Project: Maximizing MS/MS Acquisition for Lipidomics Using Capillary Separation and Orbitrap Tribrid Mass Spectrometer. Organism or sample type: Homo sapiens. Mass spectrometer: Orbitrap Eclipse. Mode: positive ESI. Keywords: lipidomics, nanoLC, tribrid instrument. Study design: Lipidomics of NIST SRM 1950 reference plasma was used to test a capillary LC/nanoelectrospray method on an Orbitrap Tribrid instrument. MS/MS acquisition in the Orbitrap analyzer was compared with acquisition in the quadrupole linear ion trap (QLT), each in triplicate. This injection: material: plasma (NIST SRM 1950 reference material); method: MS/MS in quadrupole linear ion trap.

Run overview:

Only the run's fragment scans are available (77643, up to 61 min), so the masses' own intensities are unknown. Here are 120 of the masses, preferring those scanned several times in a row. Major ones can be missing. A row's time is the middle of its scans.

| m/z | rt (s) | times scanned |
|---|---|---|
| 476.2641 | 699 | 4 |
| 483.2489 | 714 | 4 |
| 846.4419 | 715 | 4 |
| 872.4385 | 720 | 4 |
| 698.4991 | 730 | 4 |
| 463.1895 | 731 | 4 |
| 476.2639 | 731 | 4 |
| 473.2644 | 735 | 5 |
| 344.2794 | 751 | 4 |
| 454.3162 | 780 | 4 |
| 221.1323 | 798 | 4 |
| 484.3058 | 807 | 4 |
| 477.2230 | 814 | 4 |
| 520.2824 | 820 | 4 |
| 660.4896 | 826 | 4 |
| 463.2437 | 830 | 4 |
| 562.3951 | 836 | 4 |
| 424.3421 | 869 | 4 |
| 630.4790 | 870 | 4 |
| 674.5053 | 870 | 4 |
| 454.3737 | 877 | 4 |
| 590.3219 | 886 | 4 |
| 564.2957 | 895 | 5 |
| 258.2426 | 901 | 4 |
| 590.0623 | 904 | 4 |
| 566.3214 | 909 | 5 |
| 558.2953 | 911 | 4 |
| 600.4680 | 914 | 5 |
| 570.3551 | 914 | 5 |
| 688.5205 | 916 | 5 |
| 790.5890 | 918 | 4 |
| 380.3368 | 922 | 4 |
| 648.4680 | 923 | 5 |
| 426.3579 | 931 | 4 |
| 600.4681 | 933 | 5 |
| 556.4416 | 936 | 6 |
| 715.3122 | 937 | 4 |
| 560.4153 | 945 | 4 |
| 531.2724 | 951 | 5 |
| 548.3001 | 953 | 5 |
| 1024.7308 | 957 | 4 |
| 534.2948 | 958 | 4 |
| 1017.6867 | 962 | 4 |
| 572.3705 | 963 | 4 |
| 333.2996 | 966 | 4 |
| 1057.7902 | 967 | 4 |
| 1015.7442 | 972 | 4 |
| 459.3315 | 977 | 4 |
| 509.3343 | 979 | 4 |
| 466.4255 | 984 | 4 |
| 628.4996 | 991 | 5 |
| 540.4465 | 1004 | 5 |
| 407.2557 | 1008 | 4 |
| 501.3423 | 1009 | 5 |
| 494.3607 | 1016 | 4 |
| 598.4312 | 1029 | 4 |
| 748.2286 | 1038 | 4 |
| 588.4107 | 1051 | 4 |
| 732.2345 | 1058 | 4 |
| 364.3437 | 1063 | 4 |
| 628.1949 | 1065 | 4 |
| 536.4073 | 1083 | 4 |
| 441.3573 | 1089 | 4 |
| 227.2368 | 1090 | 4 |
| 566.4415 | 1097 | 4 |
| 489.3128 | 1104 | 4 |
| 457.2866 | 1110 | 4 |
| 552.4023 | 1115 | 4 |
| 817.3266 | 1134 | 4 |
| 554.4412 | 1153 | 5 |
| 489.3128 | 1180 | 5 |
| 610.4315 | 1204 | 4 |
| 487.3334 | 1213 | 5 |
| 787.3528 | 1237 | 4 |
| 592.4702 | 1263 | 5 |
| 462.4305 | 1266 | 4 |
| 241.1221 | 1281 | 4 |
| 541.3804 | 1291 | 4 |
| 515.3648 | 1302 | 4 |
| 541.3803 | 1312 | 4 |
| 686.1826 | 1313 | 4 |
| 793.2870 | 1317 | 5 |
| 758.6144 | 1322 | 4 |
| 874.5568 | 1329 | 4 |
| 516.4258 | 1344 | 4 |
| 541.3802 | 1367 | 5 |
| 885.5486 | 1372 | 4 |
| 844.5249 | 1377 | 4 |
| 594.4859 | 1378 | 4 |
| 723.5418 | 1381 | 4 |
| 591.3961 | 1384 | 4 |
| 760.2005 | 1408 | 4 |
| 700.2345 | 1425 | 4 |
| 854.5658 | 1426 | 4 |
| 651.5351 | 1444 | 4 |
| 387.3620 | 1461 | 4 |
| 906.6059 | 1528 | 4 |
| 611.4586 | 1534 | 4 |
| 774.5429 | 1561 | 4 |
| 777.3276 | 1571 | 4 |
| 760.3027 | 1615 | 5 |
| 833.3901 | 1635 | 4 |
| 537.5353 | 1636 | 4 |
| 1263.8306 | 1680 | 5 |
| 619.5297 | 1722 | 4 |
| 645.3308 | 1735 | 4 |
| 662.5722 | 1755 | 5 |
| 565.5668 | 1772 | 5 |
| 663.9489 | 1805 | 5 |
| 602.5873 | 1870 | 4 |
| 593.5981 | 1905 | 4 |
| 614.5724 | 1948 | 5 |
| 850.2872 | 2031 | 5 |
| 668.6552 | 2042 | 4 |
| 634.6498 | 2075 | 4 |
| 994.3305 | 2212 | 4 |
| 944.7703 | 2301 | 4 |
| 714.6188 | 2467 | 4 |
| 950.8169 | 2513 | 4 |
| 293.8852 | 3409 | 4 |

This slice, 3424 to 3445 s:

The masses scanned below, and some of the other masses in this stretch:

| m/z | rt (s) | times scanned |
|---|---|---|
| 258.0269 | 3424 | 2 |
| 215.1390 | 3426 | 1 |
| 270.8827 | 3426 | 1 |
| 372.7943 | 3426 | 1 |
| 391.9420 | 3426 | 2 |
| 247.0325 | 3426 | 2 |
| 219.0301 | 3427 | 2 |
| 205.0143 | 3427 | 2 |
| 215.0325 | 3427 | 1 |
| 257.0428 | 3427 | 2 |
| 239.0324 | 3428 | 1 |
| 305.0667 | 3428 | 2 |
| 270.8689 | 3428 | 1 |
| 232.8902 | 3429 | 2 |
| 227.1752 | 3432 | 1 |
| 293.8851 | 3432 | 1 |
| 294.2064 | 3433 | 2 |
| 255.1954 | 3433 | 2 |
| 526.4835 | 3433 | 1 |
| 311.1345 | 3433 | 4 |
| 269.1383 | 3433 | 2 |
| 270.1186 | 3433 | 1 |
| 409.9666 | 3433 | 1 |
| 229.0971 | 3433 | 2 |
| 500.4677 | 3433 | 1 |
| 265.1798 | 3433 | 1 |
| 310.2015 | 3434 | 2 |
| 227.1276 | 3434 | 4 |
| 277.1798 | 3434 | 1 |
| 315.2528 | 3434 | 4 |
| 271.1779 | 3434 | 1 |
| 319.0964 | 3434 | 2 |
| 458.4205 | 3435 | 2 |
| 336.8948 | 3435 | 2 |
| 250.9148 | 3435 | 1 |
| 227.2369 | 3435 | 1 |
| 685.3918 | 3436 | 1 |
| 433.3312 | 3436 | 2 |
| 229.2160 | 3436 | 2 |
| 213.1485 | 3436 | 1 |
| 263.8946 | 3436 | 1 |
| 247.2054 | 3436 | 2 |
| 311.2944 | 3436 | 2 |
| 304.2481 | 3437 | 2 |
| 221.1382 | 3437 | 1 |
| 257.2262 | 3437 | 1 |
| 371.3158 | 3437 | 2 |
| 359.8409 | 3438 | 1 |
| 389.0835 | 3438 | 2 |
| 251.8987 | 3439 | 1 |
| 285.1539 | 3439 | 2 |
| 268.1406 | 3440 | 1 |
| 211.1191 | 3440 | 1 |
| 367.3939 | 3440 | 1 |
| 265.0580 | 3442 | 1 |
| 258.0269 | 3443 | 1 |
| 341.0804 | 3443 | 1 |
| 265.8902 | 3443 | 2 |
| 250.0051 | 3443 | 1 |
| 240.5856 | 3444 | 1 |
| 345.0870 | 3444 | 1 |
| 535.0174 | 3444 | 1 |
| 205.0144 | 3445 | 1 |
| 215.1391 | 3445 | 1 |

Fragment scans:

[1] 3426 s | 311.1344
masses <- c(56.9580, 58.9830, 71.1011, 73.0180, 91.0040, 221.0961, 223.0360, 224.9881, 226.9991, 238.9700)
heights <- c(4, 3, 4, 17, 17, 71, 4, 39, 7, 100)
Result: Reads as siloxane background ion. This scan alone may not settle the call.

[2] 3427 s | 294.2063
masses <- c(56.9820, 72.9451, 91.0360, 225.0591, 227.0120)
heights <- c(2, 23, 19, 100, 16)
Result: Ion formula probably C17H28NO3+. Much of the strong signal is not assigned to this ion.

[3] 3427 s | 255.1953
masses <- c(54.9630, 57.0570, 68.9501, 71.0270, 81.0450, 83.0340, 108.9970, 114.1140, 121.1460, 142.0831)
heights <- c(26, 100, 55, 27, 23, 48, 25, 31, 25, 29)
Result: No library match. No confident formula.

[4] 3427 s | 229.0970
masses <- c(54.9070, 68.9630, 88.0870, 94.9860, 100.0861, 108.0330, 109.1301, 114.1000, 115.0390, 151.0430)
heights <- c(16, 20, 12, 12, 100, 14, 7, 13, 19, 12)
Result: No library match. No confident formula.

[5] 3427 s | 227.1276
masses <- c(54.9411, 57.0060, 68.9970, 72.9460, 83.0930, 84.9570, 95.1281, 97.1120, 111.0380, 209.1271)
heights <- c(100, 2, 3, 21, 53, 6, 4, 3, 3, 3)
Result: Ion formula C12H19O4+; adduct and structure open. This scan alone may not settle the call. Much of the strong signal is not assigned to this ion.

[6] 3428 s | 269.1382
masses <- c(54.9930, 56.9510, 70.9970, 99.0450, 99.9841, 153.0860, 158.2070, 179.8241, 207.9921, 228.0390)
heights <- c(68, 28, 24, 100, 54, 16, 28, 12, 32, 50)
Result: Ion formula probably C14H21O5+. This ion alone may not settle the call. Much of the strong signal is not assigned to this ion.

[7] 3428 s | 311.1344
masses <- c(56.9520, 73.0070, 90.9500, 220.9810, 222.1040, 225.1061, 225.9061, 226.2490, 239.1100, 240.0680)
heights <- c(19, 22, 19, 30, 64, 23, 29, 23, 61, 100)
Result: Reads as siloxane background ion. This scan alone may not settle the call.

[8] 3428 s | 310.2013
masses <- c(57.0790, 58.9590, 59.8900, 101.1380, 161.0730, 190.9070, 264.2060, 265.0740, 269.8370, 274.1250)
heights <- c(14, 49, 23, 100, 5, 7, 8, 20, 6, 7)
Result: Ion formula probably C17H28NO4+. Much of the strong signal is not assigned to this ion.

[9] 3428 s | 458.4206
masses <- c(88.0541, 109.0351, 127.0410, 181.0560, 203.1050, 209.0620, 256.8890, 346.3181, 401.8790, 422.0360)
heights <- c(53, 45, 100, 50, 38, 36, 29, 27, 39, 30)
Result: Ion formula probably C27H56NO4+. Much of the strong signal is not assigned to this ion.

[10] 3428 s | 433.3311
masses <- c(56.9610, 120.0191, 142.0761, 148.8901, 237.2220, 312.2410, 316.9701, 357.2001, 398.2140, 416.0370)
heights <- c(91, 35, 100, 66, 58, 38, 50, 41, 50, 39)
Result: Ion formula probably C27H45O4+. Much of the strong signal is not assigned to this ion.

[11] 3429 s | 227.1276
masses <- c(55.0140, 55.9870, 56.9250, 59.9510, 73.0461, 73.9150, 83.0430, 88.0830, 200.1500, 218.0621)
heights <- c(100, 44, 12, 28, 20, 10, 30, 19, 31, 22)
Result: Ion formula C12H19O4+; adduct and structure open. This scan alone may not settle the call. Much of the strong signal is not assigned to this ion.

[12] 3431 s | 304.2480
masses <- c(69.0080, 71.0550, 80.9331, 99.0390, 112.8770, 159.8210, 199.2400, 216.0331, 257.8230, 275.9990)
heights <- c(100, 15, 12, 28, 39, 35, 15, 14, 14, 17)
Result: Ion formula probably C16H34NO4+. This ion alone may not settle the call. Much of the strong signal is not assigned to this ion.

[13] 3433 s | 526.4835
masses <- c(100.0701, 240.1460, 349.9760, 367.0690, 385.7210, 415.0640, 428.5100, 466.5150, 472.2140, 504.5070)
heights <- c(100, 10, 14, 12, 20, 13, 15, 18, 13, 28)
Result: Ion formula probably C32H64NO4+. This scan alone may not settle the call. Much of the strong signal is not assigned to this ion.

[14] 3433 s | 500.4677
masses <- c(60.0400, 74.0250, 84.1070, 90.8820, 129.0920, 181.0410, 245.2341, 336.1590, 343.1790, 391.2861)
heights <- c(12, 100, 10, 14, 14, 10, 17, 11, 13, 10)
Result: Ion formula probably C30H62NO4+.

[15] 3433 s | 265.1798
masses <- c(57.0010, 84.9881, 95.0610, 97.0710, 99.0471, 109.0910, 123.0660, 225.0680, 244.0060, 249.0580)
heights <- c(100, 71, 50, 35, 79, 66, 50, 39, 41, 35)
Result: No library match. No confident formula.

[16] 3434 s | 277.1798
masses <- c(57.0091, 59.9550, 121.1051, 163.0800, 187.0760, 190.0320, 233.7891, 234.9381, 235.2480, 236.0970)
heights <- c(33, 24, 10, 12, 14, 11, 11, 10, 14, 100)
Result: Ion formula probably C17H25O3+. This ion alone may not settle the call. Much of the strong signal is not assigned to this ion.

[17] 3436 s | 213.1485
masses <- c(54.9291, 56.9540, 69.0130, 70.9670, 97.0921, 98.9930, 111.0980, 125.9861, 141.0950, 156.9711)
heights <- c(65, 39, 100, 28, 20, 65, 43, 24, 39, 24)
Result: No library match. No confident formula.

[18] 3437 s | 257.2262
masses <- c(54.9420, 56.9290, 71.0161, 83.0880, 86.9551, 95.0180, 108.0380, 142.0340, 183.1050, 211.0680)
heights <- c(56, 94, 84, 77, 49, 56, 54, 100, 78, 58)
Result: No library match. No confident formula.

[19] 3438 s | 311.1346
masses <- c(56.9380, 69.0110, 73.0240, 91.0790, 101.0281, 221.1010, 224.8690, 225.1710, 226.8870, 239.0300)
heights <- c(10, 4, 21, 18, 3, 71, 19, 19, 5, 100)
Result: Reads as siloxane background ion. This scan alone may not settle the call.

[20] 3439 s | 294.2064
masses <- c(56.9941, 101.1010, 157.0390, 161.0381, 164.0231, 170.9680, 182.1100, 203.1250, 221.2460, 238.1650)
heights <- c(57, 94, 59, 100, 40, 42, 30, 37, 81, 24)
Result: Ion formula probably C17H28NO3+. Much of the strong signal is not assigned to this ion.

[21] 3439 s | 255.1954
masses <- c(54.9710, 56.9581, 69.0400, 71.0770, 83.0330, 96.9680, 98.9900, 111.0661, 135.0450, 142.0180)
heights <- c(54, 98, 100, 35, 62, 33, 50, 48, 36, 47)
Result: Ion formula probably C15H27O3+. Much of the strong signal is not assigned to this ion.

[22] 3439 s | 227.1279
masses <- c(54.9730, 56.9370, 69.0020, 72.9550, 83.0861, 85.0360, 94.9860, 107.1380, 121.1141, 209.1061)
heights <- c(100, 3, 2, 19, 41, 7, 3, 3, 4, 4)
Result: Ion formula C12H19O4+; adduct and structure open. This scan alone may not settle the call. Much of the strong signal is not assigned to this ion.

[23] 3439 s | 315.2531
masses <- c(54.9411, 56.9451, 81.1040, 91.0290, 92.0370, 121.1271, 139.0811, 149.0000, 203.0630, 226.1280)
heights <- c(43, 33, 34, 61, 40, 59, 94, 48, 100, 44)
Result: Ion formula probably C18H35O4+. Much of the strong signal is not assigned to this ion.

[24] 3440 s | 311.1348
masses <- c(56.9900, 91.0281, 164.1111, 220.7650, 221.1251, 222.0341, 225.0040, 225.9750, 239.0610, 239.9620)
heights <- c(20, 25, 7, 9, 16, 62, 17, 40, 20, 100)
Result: Reads as siloxane background ion. This scan alone may not settle the call.

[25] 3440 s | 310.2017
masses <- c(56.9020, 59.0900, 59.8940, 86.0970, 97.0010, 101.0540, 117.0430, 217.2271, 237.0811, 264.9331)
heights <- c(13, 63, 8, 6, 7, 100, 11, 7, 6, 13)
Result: Ion formula C17H28NO4+; adduct and structure open. This scan alone may not settle the call. Much of the strong signal is not assigned to this ion.

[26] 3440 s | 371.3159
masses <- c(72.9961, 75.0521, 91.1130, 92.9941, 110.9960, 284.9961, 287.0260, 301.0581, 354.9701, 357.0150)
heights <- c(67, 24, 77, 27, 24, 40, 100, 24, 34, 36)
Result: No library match. No confident formula.

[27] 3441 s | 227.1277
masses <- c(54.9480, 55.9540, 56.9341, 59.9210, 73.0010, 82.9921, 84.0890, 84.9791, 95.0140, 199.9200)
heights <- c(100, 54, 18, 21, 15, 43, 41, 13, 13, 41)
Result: Ion formula C12H19O4+; adduct and structure open. This scan alone may not settle the call. Much of the strong signal is not assigned to this ion.

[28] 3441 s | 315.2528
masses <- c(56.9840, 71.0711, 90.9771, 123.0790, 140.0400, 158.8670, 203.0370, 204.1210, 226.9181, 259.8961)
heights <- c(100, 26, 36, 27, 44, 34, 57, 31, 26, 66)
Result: Ion formula probably C18H35O4+. Much of the strong signal is not assigned to this ion.

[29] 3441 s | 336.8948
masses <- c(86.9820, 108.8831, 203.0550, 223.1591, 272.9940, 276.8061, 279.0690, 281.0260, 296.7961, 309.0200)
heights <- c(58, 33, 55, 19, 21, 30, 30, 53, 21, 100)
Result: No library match. No confident formula.

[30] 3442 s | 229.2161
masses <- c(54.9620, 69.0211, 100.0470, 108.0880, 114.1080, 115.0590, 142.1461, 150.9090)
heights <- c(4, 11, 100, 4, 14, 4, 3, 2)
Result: Ion formula probably C14H29O2+. Much of the strong signal is not assigned to this ion.

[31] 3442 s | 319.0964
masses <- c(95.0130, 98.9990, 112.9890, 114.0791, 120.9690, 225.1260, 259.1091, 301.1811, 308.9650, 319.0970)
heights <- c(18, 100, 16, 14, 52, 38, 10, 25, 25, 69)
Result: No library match. No confident formula.

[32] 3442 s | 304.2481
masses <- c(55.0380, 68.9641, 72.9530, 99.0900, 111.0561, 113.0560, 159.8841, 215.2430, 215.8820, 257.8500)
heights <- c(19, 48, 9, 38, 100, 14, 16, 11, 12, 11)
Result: Ion formula probably C16H34NO4+. This ion alone may not settle the call. Much of the strong signal is not assigned to this ion.

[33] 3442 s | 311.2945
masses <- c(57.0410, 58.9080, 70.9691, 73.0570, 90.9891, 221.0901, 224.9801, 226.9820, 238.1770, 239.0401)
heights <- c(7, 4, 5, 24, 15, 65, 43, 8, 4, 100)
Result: Ion formula probably C20H39O2+. Much of the strong signal is not assigned to this ion.

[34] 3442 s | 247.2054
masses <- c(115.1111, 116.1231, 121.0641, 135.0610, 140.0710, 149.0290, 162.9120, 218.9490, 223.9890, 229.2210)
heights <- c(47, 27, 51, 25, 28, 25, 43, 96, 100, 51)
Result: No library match. No confident formula.

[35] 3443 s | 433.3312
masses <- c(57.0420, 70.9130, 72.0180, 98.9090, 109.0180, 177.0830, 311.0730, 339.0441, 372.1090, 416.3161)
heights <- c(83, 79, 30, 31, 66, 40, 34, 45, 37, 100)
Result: Ion formula probably C27H45O4+. Much of the strong signal is not assigned to this ion.

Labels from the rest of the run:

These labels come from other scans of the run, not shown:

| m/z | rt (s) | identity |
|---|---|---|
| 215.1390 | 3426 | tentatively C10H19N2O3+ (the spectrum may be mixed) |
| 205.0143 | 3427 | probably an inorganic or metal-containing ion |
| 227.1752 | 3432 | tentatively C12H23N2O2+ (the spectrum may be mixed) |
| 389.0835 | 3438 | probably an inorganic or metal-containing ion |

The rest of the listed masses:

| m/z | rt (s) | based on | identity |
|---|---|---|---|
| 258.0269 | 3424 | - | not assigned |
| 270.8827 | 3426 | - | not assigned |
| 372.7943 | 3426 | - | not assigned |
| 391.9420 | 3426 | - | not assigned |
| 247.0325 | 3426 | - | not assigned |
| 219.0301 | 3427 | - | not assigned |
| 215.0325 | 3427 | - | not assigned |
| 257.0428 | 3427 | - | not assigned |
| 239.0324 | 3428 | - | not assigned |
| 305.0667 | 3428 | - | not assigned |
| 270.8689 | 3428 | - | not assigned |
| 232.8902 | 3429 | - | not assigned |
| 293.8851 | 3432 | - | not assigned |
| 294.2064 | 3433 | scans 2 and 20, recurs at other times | tentatively C17H28NO3+ (the spectrum may be mixed) (perhaps background, or a peak's tail) |
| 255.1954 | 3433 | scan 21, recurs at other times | tentatively C15H27O3+ (the spectrum may be mixed) (perhaps background, or a peak's tail) |
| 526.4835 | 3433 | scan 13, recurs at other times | tentatively C32H64NO4+ (the spectrum may be mixed) (perhaps background, or a peak's tail) |
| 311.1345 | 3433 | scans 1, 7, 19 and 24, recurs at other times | probably a siloxane background ion (perhaps background, or a peak's tail) |
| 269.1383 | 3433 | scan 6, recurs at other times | tentatively C14H21O5+ (the spectrum may be mixed) (perhaps background, or a peak's tail) |
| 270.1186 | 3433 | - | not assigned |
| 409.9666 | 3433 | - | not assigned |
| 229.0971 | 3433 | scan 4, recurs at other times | not assigned (perhaps background, or a peak's tail) |
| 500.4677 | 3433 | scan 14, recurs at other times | tentatively C30H62NO4+ (perhaps background, or a peak's tail) |
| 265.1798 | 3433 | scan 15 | not assigned |
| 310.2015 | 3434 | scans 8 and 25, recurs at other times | tentatively C17H28NO4+ (the spectrum may be mixed) (perhaps background, or a peak's tail) |
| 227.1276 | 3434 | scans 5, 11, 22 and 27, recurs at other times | probably C12H19O4+ (the spectrum may be mixed) (perhaps background, or a peak's tail) |
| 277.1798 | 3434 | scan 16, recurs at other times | tentatively C17H25O3+ (the spectrum may be mixed) (perhaps background, or a peak's tail) |
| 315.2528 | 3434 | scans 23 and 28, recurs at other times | tentatively C18H35O4+ (the spectrum may be mixed) (perhaps background, or a peak's tail) |
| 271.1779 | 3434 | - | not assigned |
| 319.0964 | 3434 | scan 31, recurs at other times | not assigned (perhaps background, or a peak's tail) |
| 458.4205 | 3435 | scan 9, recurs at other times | tentatively C27H56NO4+ (the spectrum may be mixed) (perhaps background, or a peak's tail) |
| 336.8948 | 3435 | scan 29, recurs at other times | not assigned (perhaps background, or a peak's tail) |
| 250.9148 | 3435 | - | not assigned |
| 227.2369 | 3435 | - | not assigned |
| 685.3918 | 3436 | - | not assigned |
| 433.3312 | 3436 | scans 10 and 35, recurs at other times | tentatively C27H45O4+ (the spectrum may be mixed) (perhaps background, or a peak's tail) |
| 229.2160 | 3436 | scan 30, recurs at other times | tentatively C14H29O2+ (the spectrum may be mixed) (perhaps background, or a peak's tail) |
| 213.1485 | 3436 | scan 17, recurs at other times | not assigned (perhaps background, or a peak's tail) |
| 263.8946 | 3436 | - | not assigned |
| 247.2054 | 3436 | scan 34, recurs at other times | not assigned (perhaps background, or a peak's tail) |
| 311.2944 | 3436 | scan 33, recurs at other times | tentatively C20H39O2+ (the spectrum may be mixed) (perhaps background, or a peak's tail) |
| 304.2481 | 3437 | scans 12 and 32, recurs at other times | tentatively C16H34NO4+ (the spectrum may be mixed) (perhaps background, or a peak's tail) |
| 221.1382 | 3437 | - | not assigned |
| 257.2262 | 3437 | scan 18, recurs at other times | not assigned (perhaps background, or a peak's tail) |
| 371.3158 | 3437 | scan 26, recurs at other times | not assigned (perhaps background, or a peak's tail) |
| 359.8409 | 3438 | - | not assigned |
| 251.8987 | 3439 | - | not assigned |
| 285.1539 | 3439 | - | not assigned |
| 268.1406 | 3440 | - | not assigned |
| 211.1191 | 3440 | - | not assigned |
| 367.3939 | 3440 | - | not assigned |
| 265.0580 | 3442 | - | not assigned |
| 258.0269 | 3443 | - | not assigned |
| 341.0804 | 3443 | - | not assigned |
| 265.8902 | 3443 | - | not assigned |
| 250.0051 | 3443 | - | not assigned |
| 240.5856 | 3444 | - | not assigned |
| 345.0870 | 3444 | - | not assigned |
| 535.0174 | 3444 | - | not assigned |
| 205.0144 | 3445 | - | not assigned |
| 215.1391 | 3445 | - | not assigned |